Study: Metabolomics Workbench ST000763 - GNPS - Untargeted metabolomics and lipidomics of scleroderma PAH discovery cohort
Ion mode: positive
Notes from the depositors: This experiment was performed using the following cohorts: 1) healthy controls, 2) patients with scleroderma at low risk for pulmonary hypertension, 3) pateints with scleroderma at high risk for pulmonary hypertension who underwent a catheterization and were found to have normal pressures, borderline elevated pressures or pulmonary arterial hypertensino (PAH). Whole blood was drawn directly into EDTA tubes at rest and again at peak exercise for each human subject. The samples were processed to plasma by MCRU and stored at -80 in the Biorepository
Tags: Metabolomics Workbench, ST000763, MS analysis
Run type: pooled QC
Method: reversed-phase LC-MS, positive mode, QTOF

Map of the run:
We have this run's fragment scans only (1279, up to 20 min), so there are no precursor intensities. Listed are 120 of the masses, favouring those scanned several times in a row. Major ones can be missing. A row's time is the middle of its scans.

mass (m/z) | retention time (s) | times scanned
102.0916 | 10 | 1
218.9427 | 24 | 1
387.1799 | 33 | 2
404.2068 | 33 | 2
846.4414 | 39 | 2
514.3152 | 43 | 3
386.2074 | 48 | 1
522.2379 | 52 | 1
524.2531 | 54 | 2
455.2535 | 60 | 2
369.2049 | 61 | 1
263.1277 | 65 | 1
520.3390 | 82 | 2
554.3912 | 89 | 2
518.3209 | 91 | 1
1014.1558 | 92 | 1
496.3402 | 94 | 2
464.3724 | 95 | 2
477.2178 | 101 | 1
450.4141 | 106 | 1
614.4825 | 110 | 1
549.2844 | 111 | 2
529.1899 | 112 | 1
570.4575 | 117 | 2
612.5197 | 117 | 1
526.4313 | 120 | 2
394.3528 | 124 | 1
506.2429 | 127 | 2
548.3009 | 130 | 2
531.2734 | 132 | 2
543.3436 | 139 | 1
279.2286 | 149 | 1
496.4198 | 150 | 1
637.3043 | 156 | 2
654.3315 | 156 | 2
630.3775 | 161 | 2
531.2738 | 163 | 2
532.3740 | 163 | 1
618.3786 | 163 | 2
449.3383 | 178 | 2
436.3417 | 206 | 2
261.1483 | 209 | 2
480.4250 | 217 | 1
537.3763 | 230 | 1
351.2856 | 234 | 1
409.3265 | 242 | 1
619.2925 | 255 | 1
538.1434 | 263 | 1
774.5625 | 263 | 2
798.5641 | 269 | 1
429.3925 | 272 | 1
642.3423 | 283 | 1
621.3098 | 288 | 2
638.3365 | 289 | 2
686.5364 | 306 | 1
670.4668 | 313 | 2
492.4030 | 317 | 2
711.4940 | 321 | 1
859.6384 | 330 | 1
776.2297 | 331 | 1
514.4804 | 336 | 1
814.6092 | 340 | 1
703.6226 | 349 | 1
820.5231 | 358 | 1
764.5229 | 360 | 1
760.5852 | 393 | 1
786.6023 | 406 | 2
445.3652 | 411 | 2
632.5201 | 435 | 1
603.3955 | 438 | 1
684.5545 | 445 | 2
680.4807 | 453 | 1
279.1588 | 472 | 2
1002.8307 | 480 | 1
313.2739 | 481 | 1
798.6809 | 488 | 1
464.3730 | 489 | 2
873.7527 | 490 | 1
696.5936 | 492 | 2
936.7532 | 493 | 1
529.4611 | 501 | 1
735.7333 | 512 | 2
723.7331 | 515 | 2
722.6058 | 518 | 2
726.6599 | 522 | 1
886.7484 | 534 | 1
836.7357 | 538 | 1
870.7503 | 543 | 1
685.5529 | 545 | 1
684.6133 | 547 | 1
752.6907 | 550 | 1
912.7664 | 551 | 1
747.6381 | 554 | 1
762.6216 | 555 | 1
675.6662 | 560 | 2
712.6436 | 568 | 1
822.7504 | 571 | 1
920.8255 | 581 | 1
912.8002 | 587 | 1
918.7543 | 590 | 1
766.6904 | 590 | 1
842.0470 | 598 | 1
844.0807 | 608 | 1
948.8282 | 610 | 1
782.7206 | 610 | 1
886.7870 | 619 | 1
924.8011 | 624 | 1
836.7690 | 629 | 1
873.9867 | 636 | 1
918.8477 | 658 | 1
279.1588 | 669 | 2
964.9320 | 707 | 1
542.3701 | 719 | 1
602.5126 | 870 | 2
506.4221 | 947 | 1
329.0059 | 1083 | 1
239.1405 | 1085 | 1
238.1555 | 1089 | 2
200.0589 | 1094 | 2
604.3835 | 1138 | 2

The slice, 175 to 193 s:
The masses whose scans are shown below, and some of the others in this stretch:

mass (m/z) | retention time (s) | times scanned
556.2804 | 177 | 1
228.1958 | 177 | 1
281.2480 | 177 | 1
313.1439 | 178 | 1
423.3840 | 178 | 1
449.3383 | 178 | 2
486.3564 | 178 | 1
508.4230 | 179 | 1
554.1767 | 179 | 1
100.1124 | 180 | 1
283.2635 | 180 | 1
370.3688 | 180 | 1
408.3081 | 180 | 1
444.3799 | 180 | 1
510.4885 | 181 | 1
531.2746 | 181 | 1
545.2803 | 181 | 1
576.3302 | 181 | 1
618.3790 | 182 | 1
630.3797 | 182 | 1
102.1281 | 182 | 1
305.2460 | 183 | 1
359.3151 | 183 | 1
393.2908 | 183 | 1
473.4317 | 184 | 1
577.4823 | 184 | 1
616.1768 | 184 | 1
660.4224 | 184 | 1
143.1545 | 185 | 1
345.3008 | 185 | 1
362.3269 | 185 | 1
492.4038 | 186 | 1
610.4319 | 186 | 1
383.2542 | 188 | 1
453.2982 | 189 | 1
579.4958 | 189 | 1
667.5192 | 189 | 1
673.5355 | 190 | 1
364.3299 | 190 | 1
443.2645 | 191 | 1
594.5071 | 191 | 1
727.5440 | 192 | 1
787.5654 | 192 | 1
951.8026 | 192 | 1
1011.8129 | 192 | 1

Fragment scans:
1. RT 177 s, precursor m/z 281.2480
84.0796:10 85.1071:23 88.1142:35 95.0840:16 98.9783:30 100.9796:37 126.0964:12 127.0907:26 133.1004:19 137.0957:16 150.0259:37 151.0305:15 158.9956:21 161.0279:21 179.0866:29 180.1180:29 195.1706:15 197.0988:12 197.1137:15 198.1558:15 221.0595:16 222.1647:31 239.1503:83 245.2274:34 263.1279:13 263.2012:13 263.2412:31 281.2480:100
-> Losses from the precursor: 2 H2O to 245.2274. No formula scored well. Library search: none.

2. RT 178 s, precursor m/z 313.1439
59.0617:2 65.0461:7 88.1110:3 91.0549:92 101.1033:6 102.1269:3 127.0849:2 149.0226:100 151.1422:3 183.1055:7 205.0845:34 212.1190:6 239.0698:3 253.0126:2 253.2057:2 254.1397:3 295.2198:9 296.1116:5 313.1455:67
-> Ion formula C19H21O4+; adduct and structure open. A better scan would help confirm this.

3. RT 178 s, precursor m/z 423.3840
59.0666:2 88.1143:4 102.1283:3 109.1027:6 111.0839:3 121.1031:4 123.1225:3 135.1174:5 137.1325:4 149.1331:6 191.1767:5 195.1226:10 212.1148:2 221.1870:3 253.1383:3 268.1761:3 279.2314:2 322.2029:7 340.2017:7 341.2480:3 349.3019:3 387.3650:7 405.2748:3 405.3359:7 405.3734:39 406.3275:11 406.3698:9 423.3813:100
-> Losses from the precursor: H2O to 405.3734, 2 H2O to 387.3650. Small ions: 149.1331 C11H17+, 137.1325 C10H17+, 135.1174 C10H15+, 102.1283 C6H16N+. No formula scored well. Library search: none.

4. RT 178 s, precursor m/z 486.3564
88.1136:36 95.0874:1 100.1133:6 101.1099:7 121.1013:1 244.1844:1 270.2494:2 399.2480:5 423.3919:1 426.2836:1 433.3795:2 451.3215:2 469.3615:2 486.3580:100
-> Ion formula probably C28H49NNaO4+. Another ion of the same compound would help confirm this.

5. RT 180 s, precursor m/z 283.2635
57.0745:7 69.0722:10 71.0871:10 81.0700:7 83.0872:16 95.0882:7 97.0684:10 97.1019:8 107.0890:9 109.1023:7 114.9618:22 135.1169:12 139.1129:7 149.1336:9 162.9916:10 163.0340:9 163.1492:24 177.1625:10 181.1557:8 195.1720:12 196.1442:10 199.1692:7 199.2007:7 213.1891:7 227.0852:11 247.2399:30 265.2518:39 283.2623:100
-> Ion formula C18H35O2+; adduct and structure open.

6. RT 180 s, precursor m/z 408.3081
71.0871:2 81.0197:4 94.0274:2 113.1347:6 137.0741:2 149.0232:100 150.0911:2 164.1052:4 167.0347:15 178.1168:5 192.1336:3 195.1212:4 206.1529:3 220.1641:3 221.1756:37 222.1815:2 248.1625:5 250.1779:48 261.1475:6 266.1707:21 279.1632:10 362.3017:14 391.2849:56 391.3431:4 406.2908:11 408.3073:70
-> Candidate ion formulas, none certain: C22H43NNaO4+ 0.11. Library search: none.

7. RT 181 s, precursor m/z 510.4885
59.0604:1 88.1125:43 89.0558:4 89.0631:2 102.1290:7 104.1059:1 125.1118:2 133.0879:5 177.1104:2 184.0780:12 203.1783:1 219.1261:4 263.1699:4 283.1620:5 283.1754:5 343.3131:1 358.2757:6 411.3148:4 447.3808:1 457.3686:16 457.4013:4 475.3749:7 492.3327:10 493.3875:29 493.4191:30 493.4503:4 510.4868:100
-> Small ions: 102.1290 C6H16N+, 88.1125 C5H14N+. No formula scored well. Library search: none.

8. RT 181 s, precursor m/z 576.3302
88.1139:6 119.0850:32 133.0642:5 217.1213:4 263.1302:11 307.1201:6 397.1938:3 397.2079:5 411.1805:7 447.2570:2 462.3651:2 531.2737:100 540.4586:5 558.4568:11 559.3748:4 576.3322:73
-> Losses from the precursor: C2H7N to 531.2737. Small ions: 119.0850 C9H11+. No formula scored well. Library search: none.

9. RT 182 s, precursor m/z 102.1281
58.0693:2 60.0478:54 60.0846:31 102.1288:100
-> Ion formula probably C6H16N+.

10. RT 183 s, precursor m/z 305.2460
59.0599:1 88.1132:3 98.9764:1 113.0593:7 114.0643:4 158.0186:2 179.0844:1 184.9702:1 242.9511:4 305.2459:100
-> Ion formula C18H34NaO2+; adduct and structure open. Another ion of the same compound would help confirm this.

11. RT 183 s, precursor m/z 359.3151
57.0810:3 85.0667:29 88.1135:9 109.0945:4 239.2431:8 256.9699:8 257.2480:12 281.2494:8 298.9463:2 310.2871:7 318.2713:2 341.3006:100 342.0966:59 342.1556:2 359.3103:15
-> Ion formula C21H43O4+; adduct and structure open.

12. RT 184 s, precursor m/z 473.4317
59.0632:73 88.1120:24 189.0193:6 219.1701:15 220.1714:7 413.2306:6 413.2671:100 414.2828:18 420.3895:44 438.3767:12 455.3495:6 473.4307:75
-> Ion formula probably C27H57N2O4+. Another ion of the same compound would help confirm this.

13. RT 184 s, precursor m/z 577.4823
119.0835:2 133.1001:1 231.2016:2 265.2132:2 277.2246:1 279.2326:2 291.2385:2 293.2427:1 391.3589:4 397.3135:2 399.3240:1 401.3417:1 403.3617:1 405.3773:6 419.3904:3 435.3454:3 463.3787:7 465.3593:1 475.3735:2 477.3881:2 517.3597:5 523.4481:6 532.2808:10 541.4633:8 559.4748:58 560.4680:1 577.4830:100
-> Ion formula probably C36H65O5+. A better scan would help confirm this. (p = 0.78).
Fragment ions:
m/z 391.3589 C26H47O2+
m/z 419.3904 C28H51O2+
m/z 463.3787 C29H51O4+
m/z 541.4633 C36H61O3+
m/z 559.4748 C36H63O4+
m/z 577.4830 C36H65O5+ precursor
Ranked candidates for C36H64O5 [M+H]+:
CC1CC(C)(C)C2CCC3(C)C(CCC4C5(C)CCC(C(C)C(O)CC(O)C(O)C(O)CO)C5CCC43C)C2(C)C1 6%
CC1CC(C)(C)C2CCC3(C)C(CCC4C5(C)CCC(C(C)CC(O)C(O)C(O)C(O)CO)C5CCC43C)C2(C)C1 3%
CCOC(O)CC1CCC(C2CCC(C)C3C(O)C4C(C)C5(C)C(O)C(C(C)O)C(C)CC5(C)CC4(C)CC23)CC1 3%
something else 88%

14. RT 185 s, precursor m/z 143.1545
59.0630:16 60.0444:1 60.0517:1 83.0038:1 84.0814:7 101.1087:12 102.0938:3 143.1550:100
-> Ion formula probably C8H19N2+. Another ion of the same compound would help confirm this.

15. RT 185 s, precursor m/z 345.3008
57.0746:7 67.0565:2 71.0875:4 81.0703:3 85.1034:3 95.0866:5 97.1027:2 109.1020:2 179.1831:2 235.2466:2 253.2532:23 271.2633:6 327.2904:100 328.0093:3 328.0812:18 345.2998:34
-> Tentatively the lipid MG 17:0 (C20H40O4, [M+H]+). (p = 0.62).
Fragment ions:
m/z 95.0866 C7H11+
m/z 253.2532 C17H33O+
m/z 271.2633 C17H35O2+
m/z 327.2904 C20H39O3+
m/z 345.2998 C20H41O4+ precursor

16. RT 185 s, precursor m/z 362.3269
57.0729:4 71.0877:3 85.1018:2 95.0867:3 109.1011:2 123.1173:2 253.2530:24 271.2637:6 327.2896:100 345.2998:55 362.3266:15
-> Appears at about the same time as scan 15, and together they fit one molecule, C20H40O4, as [M+H]+ there and [M+NH4]+ here. Probably MG 17:0, C20H40O4, as [M+NH4]+. (p = 0.83).
Fragment ions:
m/z 253.2530 C17H33O+
m/z 271.2637 C17H35O2+
m/z 327.2896 C20H39O3+
m/z 345.2998 C20H41O4+
m/z 362.3266 C20H44NO4+ precursor

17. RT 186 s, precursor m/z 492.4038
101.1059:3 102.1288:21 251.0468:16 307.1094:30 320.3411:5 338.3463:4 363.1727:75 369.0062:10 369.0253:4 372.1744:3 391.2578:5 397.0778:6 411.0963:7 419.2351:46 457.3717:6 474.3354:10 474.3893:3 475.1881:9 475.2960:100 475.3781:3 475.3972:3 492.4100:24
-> Ion formula probably C28H55NNaO4+. Another ion of the same compound would help confirm this. Some main peaks are unassigned, so the spectrum may be mixed.

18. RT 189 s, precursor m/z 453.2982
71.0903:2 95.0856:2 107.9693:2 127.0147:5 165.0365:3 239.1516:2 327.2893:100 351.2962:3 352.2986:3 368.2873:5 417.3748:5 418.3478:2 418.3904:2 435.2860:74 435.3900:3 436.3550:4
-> Likely formula C22H45O7P ([M+H]+, ion C22H46O7P+). (p = 0.82).
Fragment ions:
m/z 327.2893 C20H39O3+
m/z 435.2860 C22H44O6P+
Ranked candidates for C22H45O7P [M+H]+:
CCCCCCCCCCCCCCCCC(=O)OCC(O)COP(=O)(OC)OC (in silico) 15%
something else 85%

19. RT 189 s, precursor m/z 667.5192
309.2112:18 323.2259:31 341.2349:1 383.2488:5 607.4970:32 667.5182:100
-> Candidate ion formulas, none certain: C36H77O6P2+ 0.30. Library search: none.

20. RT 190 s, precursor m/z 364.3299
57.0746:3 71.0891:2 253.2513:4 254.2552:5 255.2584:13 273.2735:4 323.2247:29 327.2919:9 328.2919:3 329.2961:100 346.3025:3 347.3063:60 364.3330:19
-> Candidate ion formulas, none certain: C22H42N3O+ 0.76. The first would be C22H41N3O as [M+H]+. Under C22H42N3O+: assigned product ions: 347.3063 C22H39N2O+, 329.2961 C22H37N2+. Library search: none.

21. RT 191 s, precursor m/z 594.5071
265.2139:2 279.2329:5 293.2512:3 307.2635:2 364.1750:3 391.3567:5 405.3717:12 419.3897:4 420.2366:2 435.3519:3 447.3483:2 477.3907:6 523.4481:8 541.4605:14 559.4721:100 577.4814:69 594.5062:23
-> Likely formula C36H64O5 ([M+NH4]+, ion C36H68NO5+). (p = 0.87).
Fragment ions:
m/z 279.2329 C18H31O2+
m/z 391.3567 C26H47O2+
m/z 405.3717 C27H49O2+
m/z 541.4605 C36H61O3+
m/z 559.4721 C36H63O4+
m/z 577.4814 C36H65O5+
m/z 594.5062 C36H68NO5+ precursor

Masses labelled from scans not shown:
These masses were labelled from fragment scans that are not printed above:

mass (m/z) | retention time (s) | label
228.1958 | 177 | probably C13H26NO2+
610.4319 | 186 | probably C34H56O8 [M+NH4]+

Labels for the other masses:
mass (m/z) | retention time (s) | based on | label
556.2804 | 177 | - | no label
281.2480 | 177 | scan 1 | no label
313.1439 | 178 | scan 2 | probably C19H21O4+
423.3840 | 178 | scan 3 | no label
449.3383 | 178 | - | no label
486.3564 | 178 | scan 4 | tentatively C28H49NNaO4+
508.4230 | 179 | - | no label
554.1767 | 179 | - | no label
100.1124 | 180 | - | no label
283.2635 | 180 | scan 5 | probably C18H35O2+
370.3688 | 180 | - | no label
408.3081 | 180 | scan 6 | no label
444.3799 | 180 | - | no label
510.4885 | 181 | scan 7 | no label
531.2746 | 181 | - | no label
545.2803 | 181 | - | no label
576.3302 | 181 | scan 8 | no label
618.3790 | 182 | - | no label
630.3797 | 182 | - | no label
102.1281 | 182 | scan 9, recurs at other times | tentatively C6H16N+ (perhaps background, or a peak's tail)
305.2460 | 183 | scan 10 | probably C18H34NaO2+
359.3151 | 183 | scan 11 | probably C21H43O4+
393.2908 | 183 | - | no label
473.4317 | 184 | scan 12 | tentatively C27H57N2O4+
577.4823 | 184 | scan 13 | tentatively C36H65O5+
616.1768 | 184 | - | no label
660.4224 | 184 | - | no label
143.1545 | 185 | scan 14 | tentatively C8H19N2+
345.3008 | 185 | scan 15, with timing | probably [M+H]+ of the molecule that gives 362.3269 (likely MG 17:0)
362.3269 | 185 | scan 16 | likely MG 17:0, C20H40O4 [M+NH4]+
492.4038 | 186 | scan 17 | tentatively C28H55NNaO4+ (the spectrum may be mixed)
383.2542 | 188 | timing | probably [M+K]+ of the molecule that gives 362.3269 (likely MG 17:0)
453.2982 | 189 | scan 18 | probably C22H45O7P [M+H]+
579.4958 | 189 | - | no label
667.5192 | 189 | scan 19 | no label
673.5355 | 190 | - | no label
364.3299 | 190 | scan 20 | no label
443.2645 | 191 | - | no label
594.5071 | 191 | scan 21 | probably C36H64O5 [M+NH4]+
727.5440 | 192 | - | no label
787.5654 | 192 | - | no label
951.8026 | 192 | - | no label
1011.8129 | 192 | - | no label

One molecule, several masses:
- At 185 s, 3 masses probably come from one molecule, likely MG 17:0 (C20H40O4): 362.3269 [M+NH4]+, 345.3008 [M+H]+ and 383.2542 [M+K]+.